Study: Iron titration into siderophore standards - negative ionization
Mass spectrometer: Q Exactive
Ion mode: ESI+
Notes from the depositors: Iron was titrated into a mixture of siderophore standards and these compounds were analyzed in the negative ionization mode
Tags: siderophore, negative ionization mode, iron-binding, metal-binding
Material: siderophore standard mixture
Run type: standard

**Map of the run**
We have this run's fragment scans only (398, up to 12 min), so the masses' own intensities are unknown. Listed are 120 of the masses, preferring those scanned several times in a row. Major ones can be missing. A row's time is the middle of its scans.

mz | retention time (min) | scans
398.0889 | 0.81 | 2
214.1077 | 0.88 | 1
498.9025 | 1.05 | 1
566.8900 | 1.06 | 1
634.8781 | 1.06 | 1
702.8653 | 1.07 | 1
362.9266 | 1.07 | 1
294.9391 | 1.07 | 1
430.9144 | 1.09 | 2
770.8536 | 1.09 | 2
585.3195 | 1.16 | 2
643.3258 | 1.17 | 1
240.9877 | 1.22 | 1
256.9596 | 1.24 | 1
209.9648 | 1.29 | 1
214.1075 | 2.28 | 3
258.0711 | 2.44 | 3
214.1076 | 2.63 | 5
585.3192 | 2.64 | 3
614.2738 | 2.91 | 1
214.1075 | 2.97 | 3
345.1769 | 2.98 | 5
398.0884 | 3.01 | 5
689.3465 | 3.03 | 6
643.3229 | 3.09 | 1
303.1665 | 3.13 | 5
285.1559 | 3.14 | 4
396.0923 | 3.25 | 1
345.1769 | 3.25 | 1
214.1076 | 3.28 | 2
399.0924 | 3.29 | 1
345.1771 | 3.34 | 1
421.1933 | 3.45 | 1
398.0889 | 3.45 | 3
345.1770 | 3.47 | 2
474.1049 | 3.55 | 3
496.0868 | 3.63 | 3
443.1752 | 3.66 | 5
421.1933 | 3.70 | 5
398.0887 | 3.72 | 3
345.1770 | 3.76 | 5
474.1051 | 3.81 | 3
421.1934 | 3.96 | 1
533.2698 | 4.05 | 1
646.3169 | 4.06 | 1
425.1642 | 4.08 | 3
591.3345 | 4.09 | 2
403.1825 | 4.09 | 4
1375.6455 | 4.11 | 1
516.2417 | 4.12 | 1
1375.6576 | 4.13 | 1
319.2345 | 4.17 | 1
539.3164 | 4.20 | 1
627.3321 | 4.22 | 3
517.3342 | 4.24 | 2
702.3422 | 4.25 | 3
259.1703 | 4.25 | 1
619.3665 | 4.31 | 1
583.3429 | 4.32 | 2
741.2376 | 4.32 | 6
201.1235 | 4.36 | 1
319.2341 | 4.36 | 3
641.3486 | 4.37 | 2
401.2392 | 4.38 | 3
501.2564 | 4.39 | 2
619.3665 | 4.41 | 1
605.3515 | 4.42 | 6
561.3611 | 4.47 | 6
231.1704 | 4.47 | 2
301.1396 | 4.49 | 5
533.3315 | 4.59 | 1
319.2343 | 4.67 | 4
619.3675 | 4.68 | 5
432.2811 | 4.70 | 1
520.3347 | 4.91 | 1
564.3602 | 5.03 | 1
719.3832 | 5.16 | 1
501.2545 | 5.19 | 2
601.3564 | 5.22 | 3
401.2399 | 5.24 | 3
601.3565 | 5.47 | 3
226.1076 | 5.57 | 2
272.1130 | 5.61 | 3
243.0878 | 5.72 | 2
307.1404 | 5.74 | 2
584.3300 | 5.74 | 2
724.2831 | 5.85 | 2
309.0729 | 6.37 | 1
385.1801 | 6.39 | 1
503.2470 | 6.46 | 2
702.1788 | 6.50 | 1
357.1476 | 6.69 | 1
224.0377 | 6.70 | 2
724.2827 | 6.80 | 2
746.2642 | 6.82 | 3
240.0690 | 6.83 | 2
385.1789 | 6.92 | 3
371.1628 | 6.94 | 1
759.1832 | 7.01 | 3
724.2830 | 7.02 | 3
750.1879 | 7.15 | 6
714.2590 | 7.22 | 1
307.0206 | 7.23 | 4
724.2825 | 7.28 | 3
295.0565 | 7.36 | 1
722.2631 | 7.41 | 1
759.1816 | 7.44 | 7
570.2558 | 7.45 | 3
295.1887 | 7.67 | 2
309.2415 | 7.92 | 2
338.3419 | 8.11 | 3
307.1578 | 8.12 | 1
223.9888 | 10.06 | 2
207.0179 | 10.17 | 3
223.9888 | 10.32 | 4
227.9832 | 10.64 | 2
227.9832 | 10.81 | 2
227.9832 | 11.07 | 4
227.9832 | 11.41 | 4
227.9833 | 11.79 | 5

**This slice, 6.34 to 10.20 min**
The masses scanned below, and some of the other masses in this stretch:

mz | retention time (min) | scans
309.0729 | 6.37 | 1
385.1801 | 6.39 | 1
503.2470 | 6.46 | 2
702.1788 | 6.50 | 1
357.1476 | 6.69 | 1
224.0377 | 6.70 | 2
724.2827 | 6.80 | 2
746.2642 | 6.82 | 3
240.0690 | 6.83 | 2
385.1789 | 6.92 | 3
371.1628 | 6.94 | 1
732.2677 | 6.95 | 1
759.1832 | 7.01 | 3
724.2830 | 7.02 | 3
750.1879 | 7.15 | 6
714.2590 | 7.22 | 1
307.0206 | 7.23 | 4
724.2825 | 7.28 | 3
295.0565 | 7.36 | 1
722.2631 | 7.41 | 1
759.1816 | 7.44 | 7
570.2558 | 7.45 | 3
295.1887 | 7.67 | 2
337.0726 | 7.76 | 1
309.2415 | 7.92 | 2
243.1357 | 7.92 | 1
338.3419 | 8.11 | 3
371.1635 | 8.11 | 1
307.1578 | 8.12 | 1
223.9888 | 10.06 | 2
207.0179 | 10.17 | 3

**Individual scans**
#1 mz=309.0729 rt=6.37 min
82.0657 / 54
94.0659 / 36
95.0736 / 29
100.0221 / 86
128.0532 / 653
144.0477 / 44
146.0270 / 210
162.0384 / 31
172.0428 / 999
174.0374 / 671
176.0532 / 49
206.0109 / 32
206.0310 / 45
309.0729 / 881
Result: [M+H]+ of C14H16N2O2S2; best candidate, uncertain: CN1C(C(=O)O)CSC1C1CSC(c2ccccc2)=N1. Class: Carboxylic acids and derivatives.
Annotated peaks:
- 309.0729 = C14H17N2O2S2+ (precursor)
- 206.0310 = C7H12NO2S2+
- 176.0532 = C10H10NS+
- 174.0374 = C10H8NS+
- 172.0428 = C7H10NO2S+
- 146.0270 = C5H8NO2S+
- 144.0477 = C6H10NOS+
- 128.0532 = C6H10NS+
- 100.0221 = C4H6NS+
- 82.0657 = C5H8N+
Possible structures for C14H16N2O2S2 [M+H]+ (probability):
- CN1C(C(=O)O)CSC1C1CSC(c2ccccc2)=N1: 0.60
- none of these: 0.40

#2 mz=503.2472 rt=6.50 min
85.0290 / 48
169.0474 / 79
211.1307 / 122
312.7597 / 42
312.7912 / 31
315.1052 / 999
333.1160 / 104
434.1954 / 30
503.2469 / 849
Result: Likely formula C22H40O11 ([M+Na]+, ion C22H40NaO11+). Class: Fatty Acyls.
Annotated peaks:
- 503.2469 = C22H40NaO11+ (precursor)
- 333.1160 = C12H22NaO9+
- 315.1052 = C12H20NaO8+
- 211.1307 = C10H20NaO3+
- 169.0474 = C6H10NaO4+
- 85.0290 = C4H5O2+
Possible structures for C22H40O11 [M+Na]+ (probability):
- CCCCCCCC(CC(=O)O)OC1OC(C)C(O)C(OC2OC(C)C(O)C(O)C2O)C1O: 0.13
- CCCCCCCC(CC(=O)O)OC1OC(C)C(O)C(O)C1OC1OC(C)C(O)C(O)C1O: 0.12
- none of these: 0.75

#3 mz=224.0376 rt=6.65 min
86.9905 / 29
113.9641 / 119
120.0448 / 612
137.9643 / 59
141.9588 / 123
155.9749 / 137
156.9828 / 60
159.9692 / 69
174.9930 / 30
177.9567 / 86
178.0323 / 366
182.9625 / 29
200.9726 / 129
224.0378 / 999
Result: C10H9NO3S, seen as [M+H]+; assigned to Dihydroaeruginoic acid, O=C(O)C1CSC(c2ccccc2O)=N1. Class: Carboxylic acids and derivatives.
Annotated peaks:
- 224.0378 = C10H10NO3S+ (precursor)
- 178.0323 = C9H8NOS+ loss of CH2O2
- 141.9588 = C4NO3S+ loss of C6H10
- 120.0448 = C7H6NO+
- 113.9641 = C3NO2S+
- 86.9905 = C3H3OS+
Possible structures for C10H9NO3S [M+H]+ (probability):
- Dihydroaeruginoic acid, O=C(O)C1CSC(c2ccccc2O)=N1: 0.91
- none of these: 0.09

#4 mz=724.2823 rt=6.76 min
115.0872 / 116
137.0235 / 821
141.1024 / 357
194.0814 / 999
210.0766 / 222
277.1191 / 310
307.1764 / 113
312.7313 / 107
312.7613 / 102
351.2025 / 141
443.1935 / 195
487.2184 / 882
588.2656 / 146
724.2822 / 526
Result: Tentative composition C35H42N5O12+.
Annotated peaks:
- 724.2822 = C35H42N5O12+ (precursor)
- 588.2656 = C28H38N5O9+
- 277.1191 = C14H17N2O4+
- 210.0766 = C10H12NO4+
- 194.0814 = C10H12NO3+
- 141.1024 = C7H13N2O+
- 137.0235 = C7H5O3+
- 115.0872 = C5H11N2O+

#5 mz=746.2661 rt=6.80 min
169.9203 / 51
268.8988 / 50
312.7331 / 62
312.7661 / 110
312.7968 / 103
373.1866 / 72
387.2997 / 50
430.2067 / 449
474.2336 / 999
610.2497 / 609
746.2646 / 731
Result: Ranked ion formulas (unconfirmed): C36H44NO16+ 0.63. If C36H44NO16+: fragment formulas: 610.2497 C29H40NO13+, 474.2336 C22H36NO10+, 430.2067 C20H32NO9+, 373.1866 C18H29O8+. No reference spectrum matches.

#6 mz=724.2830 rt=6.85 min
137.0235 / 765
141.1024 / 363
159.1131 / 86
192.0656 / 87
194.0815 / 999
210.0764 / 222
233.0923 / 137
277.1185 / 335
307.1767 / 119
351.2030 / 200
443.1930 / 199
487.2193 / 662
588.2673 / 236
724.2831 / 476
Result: Tentative composition C35H42N5O12+.
Annotated peaks:
- 724.2831 = C35H42N5O12+ (precursor)
- 588.2673 = C28H38N5O9+
- 277.1185 = C14H17N2O4+
- 233.0923 = C12H13N2O3+
- 210.0764 = C10H12NO4+
- 194.0815 = C10H12NO3+
- 192.0656 = C10H10NO3+
- 159.1131 = C7H15N2O2+
- 141.1024 = C7H13N2O+
- 137.0235 = C7H5O3+

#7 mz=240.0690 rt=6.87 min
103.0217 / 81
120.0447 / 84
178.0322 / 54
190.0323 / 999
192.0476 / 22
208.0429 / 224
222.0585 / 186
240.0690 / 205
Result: Likely formula C11H13NO3S ([M+H]+, ion C11H14NO3S+).
Annotated peaks:
- 240.0690 = C11H14NO3S+ (precursor)
- 222.0585 = C11H12NO2S+ loss of H2O
- 208.0429 = C10H10NO2S+ loss of CH4O
- 190.0323 = C10H8NOS+
- 178.0322 = C9H8NOS+ loss of C2H6O2
- 120.0447 = C7H6NO+
- 103.0217 = C4H7OS+
Possible structures for C11H13NO3S [M+H]+ (probability):
- COC(O)C1CSC(c2ccccc2O)=N1 (in silico): 0.09
- COCC1(O)CSC(c2ccccc2O)=N1 (in silico): 0.04
- COC1(CO)CSC(c2ccccc2O)=N1 (in silico): 0.03
- COC1SC(c2ccccc2O)=NC1CO (in silico): 0.03
- none of these: 0.81

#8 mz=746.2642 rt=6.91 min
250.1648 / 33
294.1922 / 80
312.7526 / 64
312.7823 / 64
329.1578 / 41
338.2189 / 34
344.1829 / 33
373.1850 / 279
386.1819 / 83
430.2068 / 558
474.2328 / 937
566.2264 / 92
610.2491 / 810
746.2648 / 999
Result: Ranked ion formulas (unconfirmed): C36H44NO16+ 0.30. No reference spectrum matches.

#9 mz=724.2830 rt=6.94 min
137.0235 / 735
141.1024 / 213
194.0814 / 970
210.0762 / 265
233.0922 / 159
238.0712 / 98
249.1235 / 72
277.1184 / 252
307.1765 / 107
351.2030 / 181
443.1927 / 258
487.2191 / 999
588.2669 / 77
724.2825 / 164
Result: Tentative composition C35H42N5O12+.
Annotated peaks:
- 724.2825 = C35H42N5O12+ (precursor)
- 588.2669 = C28H38N5O9+
- 277.1184 = C14H17N2O4+
- 249.1235 = C13H17N2O3+
- 238.0712 = C11H12NO5+
- 233.0922 = C12H13N2O3+
- 210.0762 = C10H12NO4+
- 194.0814 = C10H12NO3+
- 141.1024 = C7H13N2O+
- 137.0235 = C7H5O3+

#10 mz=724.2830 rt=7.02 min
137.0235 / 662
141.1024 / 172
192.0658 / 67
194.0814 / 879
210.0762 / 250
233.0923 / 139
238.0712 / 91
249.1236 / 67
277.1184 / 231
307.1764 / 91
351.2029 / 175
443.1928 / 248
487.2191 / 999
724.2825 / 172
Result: Tentative composition C35H42N5O12+.
Annotated peaks:
- 724.2825 = C35H42N5O12+ (precursor)
- 277.1184 = C14H17N2O4+
- 249.1236 = C13H17N2O3+
- 238.0712 = C11H12NO5+
- 233.0923 = C12H13N2O3+
- 210.0762 = C10H12NO4+
- 194.0814 = C10H12NO3+
- 192.0658 = C10H10NO3+
- 141.1024 = C7H13N2O+
- 137.0235 = C7H5O3+

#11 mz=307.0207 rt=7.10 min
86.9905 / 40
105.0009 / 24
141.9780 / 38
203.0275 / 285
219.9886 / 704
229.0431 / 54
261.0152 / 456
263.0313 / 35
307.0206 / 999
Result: [M+H]+ of C13H10N2O3S2; best candidate, uncertain: O=C(O)C1CSC(c2csc(-c3ccccc3O)n2)=N1. Class: Carboxylic acids and derivatives.
Annotated peaks:
- 307.0206 = C13H11N2O3S2+ (precursor)
- 263.0313 = C12H11N2OS2+ loss of CO2
- 261.0152 = C12H9N2OS2+ loss of CH2O2
- 229.0431 = C12H9N2OS+ loss of CH2O2S
- 219.9886 = C10H6NOS2+ loss of C3H5NO2
- 203.0275 = C10H7N2OS+
- 141.9780 = C5H4NS2+
- 86.9905 = C3H3OS+
Possible structures for C13H10N2O3S2 [M+H]+ (probability):
- O=C(O)C1CSC(c2csc(-c3ccccc3O)n2)=N1: 0.55
- C=COc1ccc2nc(C3=NC(C(=O)O)CS3)sc2c1: 0.06
- O=C(O)C1CSC(C=Cc2nc3ccc(O)cc3s2)=N1: 0.03
- none of these: 0.36

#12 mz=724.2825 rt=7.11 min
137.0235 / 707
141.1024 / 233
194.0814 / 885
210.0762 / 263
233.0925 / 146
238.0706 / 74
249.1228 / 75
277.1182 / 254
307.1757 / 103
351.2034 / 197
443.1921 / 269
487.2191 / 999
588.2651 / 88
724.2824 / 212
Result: Tentative composition C35H42N5O12+.
Annotated peaks:
- 724.2824 = C35H42N5O12+ (precursor)
- 277.1182 = C14H17N2O4+
- 238.0706 = C11H12NO5+
- 233.0925 = C12H13N2O3+
- 210.0762 = C10H12NO4+
- 194.0814 = C10H12NO3+
- 141.1024 = C7H13N2O+
- 137.0235 = C7H5O3+

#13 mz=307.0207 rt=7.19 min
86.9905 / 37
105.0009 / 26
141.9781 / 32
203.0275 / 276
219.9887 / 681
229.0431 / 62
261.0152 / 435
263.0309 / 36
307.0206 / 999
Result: [M+H]+ of C13H10N2O3S2; best candidate, uncertain: O=C(O)C1CSC(c2csc(-c3ccccc3O)n2)=N1. Class: Carboxylic acids and derivatives.
Annotated peaks:
- 307.0206 = C13H11N2O3S2+ (precursor)
- 263.0309 = C12H11N2OS2+ loss of CO2
- 261.0152 = C12H9N2OS2+ loss of CH2O2
- 229.0431 = C12H9N2OS+ loss of CH2O2S
- 219.9887 = C10H6NOS2+ loss of C3H5NO2
- 203.0275 = C10H7N2OS+
- 141.9781 = C5H4NS2+
- 86.9905 = C3H3OS+
Possible structures for C13H10N2O3S2 [M+H]+ (probability):
- O=C(O)C1CSC(c2csc(-c3ccccc3O)n2)=N1: 0.55
- C=COc1ccc2nc(C3=NC(C(=O)O)CS3)sc2c1: 0.06
- O=C(O)C1CSC(C=Cc2nc3ccc(O)cc3s2)=N1: 0.03
- none of these: 0.36

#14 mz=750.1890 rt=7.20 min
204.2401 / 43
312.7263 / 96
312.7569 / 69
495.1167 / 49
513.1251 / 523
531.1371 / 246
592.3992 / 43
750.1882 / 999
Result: Ranked ion formulas (unconfirmed): C33H36NO19+ 0.16. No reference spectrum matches.

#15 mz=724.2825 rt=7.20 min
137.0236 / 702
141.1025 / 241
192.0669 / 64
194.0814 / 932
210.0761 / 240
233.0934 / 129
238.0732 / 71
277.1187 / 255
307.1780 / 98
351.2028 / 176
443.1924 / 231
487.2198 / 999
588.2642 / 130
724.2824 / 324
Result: Tentative composition C35H42N5O12+.
Annotated peaks:
- 724.2824 = C35H42N5O12+ (precursor)
- 307.1780 = C15H23N4O3+
- 277.1187 = C14H17N2O4+
- 238.0732 = C12H8N5O+
- 233.0934 = C12H13N2O3+
- 210.0761 = C10H12NO4+
- 194.0814 = C10H12NO3+
- 141.1025 = C7H13N2O+
- 137.0236 = C7H5O3+

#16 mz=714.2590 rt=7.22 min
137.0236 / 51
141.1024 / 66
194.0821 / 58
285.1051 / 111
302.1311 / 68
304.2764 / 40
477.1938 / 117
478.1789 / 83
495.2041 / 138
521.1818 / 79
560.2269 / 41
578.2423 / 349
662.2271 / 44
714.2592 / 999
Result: By mass alone: 141.1024 C7H13N2O+. Ranked ion formulas (unconfirmed): C26H45N5O16P+ 0.11. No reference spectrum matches.

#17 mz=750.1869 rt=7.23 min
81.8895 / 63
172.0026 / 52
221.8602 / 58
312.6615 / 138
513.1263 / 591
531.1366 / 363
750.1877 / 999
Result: Ranked ion formulas (unconfirmed): C33H36NO19+ 0.20. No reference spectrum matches.

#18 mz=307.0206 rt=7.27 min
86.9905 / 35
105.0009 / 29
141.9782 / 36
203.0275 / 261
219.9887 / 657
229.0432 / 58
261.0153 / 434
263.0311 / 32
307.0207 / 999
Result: [M+H]+ of C13H10N2O3S2; best candidate, uncertain: O=C(O)C1CSC(c2csc(-c3ccccc3O)n2)=N1. Class: Carboxylic acids and derivatives.
Annotated peaks:
- 307.0207 = C13H11N2O3S2+ (precursor)
- 263.0311 = C12H11N2OS2+ loss of CO2
- 261.0153 = C12H9N2OS2+ loss of CH2O2
- 229.0432 = C12H9N2OS+ loss of CH2O2S
- 219.9887 = C10H6NOS2+ loss of C3H5NO2
- 203.0275 = C10H7N2OS+
- 141.9782 = C5H4NS2+
- 105.0009 = C3H5O2S+
- 86.9905 = C3H3OS+
Possible structures for C13H10N2O3S2 [M+H]+ (probability):
- O=C(O)C1CSC(c2csc(-c3ccccc3O)n2)=N1: 0.55
- C=COc1ccc2nc(C3=NC(C(=O)O)CS3)sc2c1: 0.06
- O=C(O)C1CSC(C=Cc2nc3ccc(O)cc3s2)=N1: 0.03
- none of these: 0.36

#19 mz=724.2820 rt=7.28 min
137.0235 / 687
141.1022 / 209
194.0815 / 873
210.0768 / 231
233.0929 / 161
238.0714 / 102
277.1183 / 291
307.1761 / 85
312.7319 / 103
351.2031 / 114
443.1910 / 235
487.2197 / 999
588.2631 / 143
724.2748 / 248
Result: Tentative composition C35H42N5O12+.
Annotated peaks:
- 443.1910 = C21H31O10+
- 277.1183 = C14H17N2O4+
- 238.0714 = C11H12NO5+
- 233.0929 = C12H13N2O3+
- 194.0815 = C10H12NO3+
- 141.1022 = C7H13N2O+
- 137.0235 = C7H5O3+

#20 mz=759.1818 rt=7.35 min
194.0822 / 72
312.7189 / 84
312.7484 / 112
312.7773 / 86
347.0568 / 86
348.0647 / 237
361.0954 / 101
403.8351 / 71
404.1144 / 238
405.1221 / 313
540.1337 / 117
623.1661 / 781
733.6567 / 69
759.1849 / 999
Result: Ranked ion formulas (unconfirmed): C22H40N4O23P+ 0.17. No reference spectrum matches.

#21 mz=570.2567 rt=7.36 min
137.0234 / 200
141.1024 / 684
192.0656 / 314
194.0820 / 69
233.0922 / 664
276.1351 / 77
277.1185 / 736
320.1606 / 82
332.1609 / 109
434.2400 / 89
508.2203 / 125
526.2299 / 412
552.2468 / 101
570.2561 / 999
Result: Composition C28H36N5O8+; not identified further.
Annotated peaks:
- 570.2561 = C28H36N5O8+ (precursor)
- 552.2468 = C28H34N5O7+ loss of H2O
- 526.2299 = C26H32N5O7+ loss of C2H4O
- 508.2203 = C26H30N5O6+ loss of C2H6O2
- 434.2400 = C21H32N5O5+
- 332.1609 = C17H22N3O4+
- 320.1606 = C16H22N3O4+
- 277.1185 = C14H17N2O4+
- 276.1351 = C14H18N3O3+
- 233.0922 = C12H13N2O3+
- 194.0820 = C10H12NO3+
- 192.0656 = C10H10NO3+
- 141.1024 = C7H13N2O+
- 137.0234 = C7H5O3+

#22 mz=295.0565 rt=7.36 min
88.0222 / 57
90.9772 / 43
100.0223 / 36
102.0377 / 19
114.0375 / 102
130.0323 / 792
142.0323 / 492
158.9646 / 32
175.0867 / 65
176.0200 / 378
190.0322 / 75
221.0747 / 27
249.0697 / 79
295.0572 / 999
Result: Likely formula C13H14N2O2S2 ([M+H]+, ion C13H15N2O2S2+).
Annotated peaks:
- 295.0572 = C13H15N2O2S2+ (precursor)
- 249.0697 = C12H13N2O2S+ loss of CH2S
- 190.0322 = C10H8NOS+
- 176.0200 = C6H10NOS2+
- 175.0867 = C10H11N2O+
- 142.0323 = C6H8NOS+
- 130.0323 = C5H8NOS+
- 114.0375 = C5H8NS+
- 100.0223 = C4H6NS+
- 88.0222 = C3H6NS+
Possible structures for C13H14N2O2S2 [M+H]+ (probability):
- CN1C(=O)CSC1C1CSC(c2ccccc2O)=N1 (in silico): 0.19
- none of these: 0.81

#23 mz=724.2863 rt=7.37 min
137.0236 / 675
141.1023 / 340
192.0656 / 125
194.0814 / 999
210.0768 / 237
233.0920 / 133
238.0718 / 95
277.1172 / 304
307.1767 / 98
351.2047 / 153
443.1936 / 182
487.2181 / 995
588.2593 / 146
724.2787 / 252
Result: Tentative composition C35H42N5O12+.
Annotated peaks:
- 724.2787 = C35H42N5O12+ (precursor)
- 233.0920 = C12H13N2O3+
- 210.0768 = C10H12NO4+
- 194.0814 = C10H12NO3+
- 192.0656 = C10H10NO3+
- 141.1023 = C7H13N2O+
- 137.0236 = C7H5O3+

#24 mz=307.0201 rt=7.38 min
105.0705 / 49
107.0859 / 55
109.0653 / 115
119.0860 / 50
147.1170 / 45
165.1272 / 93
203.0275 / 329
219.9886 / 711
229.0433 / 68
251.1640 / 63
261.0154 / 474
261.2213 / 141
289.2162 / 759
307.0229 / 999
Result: Composition C13H11N2O3S2+; not identified further. Class: Carboxylic acids and derivatives.
Annotated peaks:
- 307.0229 = C13H11N2O3S2+ (precursor)
- 261.0154 = C12H9N2OS2+ loss of CH2O2
- 229.0433 = C12H9N2OS+ loss of CH2O2S
- 219.9886 = C10H6NOS2+ loss of C3H5NO2
- 203.0275 = C10H7N2OS+

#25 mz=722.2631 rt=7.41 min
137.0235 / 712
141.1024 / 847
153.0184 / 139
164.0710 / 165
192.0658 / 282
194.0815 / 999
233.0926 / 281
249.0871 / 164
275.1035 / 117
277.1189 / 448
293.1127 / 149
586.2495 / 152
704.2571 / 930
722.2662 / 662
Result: By mass alone: 141.1024 C7H13N2O+. No confident formula. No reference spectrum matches.

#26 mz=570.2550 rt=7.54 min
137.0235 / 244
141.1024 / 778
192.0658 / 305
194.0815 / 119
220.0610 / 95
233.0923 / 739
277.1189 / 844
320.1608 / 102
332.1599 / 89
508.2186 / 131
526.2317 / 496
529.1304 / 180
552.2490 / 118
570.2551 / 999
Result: Composition C28H36N5O8+; not identified further.
Annotated peaks:
- 570.2551 = C28H36N5O8+ (precursor)
- 526.2317 = C26H32N5O7+ loss of C2H4O
- 508.2186 = C26H30N5O6+ loss of C2H6O2
- 332.1599 = C17H22N3O4+
- 320.1608 = C16H22N3O4+
- 277.1189 = C14H17N2O4+
- 233.0923 = C12H13N2O3+
- 220.0610 = C11H10NO4+
- 194.0815 = C10H12NO3+
- 192.0658 = C10H10NO3+
- 141.1024 = C7H13N2O+
- 137.0235 = C7H5O3+

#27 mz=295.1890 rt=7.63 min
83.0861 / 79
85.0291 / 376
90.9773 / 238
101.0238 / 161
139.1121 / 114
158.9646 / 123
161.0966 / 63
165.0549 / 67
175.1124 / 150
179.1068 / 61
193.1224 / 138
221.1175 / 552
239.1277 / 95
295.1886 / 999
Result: Neutral losses: C4H8 to 239.1277. By mass alone: 139.1121 C9H15O+, 101.0238 C4H5O3+, 85.0291 C4H5O2+, 83.0861 C6H11+. No confident formula. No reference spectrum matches.

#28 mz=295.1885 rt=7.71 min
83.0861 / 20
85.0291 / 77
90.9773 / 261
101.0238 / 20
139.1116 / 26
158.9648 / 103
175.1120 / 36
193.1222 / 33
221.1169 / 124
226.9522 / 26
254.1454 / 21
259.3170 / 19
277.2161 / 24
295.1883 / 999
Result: By mass alone: 101.0238 C4H5O3+, 85.0291 C4H5O2+, 83.0861 C6H11+. No confident formula. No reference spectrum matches.

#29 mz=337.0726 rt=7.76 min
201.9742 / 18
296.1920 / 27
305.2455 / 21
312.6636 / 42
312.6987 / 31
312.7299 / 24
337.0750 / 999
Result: Likely inorganic or metal-containing ion.

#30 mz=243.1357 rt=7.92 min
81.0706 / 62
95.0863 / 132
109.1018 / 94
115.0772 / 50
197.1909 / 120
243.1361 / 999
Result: Likely formula C14H20O2 ([M+Na]+, ion C14H20NaO2+).
Annotated peaks:
- 243.1361 = C14H20NaO2+ (precursor)
- 109.1018 = C8H13+
- 95.0863 = C7H11+
- 81.0706 = C6H9+

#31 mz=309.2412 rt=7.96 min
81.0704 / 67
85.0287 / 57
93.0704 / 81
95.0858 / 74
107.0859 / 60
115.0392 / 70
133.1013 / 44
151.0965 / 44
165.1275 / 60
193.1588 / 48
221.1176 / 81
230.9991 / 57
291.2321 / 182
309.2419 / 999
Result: Likely formula C19H32O3 ([M+H]+, ion C19H33O3+).
Annotated peaks:
- 309.2419 = C19H33O3+ (precursor)
- 291.2321 = C19H31O2+ loss of H2O
- 193.1588 = C13H21O+
- 165.1275 = C11H17O+
- 133.1013 = C10H13+
- 115.0392 = C5H7O3+
- 107.0859 = C8H11+
- 95.0858 = C7H11+
- 93.0704 = C7H9+
- 85.0287 = C4H5O2+
- 81.0704 = C6H9+

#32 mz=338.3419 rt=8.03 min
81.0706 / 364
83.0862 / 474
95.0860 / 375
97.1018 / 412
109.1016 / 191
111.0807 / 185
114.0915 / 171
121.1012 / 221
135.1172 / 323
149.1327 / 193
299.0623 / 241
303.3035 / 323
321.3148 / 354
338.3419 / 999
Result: Likely formula C22H43NO ([M+H]+, ion C22H44NO+). Class: Fatty Acyls.
Annotated peaks:
- 338.3419 = C22H44NO+ (precursor)
- 321.3148 = C22H41O+ loss of NH3
- 149.1327 = C11H17+
- 135.1172 = C10H15+
- 121.1012 = C9H13+
- 114.0915 = C6H12NO+
- 111.0807 = C7H11O+
- 109.1016 = C8H13+
- 97.1018 = C7H13+
- 95.0860 = C7H11+
- 83.0862 = C6H11+
- 81.0706 = C6H9+

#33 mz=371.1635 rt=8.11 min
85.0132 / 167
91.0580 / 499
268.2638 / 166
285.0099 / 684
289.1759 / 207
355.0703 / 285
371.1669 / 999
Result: Likely siloxane background ion.

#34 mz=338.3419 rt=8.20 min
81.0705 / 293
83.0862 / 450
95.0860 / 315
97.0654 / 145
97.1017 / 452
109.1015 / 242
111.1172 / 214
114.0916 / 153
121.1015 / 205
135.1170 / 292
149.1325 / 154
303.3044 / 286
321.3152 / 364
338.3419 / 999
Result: Likely formula C22H43NO ([M+H]+, ion C22H44NO+). Class: Fatty Acyls.
Annotated peaks:
- 338.3419 = C22H44NO+ (precursor)
- 321.3152 = C22H41O+ loss of NH3
- 303.3044 = C22H39+ loss of H2O + NH3
- 149.1325 = C11H17+
- 135.1170 = C10H15+
- 121.1015 = C9H13+
- 114.0916 = C6H12NO+
- 111.1172 = C8H15+
- 109.1015 = C8H13+
- 97.1017 = C7H13+
- 97.0654 = C6H9O+
- 95.0860 = C7H11+
- 83.0862 = C6H11+
- 81.0705 = C6H9+

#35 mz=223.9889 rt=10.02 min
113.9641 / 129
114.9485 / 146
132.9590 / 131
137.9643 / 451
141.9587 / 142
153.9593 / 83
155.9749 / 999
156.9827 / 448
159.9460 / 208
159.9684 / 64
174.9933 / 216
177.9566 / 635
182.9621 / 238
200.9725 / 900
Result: Likely inorganic or metal-containing ion.

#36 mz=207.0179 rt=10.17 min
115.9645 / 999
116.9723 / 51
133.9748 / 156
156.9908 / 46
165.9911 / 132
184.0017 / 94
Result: Likely inorganic or metal-containing ion.

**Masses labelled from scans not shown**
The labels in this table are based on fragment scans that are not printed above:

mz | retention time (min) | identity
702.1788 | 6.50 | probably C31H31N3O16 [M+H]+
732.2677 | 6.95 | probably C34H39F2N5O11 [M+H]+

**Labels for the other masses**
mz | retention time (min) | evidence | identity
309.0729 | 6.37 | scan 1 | tentatively CN1C(C(=O)O)CSC1C1CSC(c2ccccc2)=N1, C14H16N2O2S2 [M+H]+
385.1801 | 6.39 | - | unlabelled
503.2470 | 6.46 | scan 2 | probably C22H40O11 [M+Na]+
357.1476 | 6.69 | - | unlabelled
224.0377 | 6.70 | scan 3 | Dihydroaeruginoic acid, C10H9NO3S [M+H]+
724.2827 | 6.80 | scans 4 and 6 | tentatively C35H42N5O12+
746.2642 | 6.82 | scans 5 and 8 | unlabelled
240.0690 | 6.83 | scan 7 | probably C11H13NO3S [M+H]+
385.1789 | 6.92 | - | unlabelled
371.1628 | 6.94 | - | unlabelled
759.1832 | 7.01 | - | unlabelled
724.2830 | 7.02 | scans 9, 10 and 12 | tentatively C35H42N5O12+
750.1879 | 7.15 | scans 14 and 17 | unlabelled
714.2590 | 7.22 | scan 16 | unlabelled
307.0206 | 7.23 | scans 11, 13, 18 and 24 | tentatively O=C(O)C1CSC(c2csc(-c3ccccc3O)n2)=N1, C13H10N2O3S2 [M+H]+
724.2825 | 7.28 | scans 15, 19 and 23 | tentatively C35H42N5O12+
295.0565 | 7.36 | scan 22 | probably C13H14N2O2S2 [M+H]+
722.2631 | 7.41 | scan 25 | unlabelled
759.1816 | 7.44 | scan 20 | unlabelled
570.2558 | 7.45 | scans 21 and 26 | C28H36N5O8+
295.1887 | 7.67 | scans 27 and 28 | unlabelled
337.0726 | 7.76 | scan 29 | probably an inorganic or metal-containing ion
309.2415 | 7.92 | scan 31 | probably C19H32O3 [M+H]+
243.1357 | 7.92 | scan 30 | probably C14H20O2 [M+Na]+
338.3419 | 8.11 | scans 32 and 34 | probably C22H43NO [M+H]+
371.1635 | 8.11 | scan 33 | probably a siloxane background ion
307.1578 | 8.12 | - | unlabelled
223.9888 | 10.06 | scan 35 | probably an inorganic or metal-containing ion
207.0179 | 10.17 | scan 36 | probably an inorganic or metal-containing ion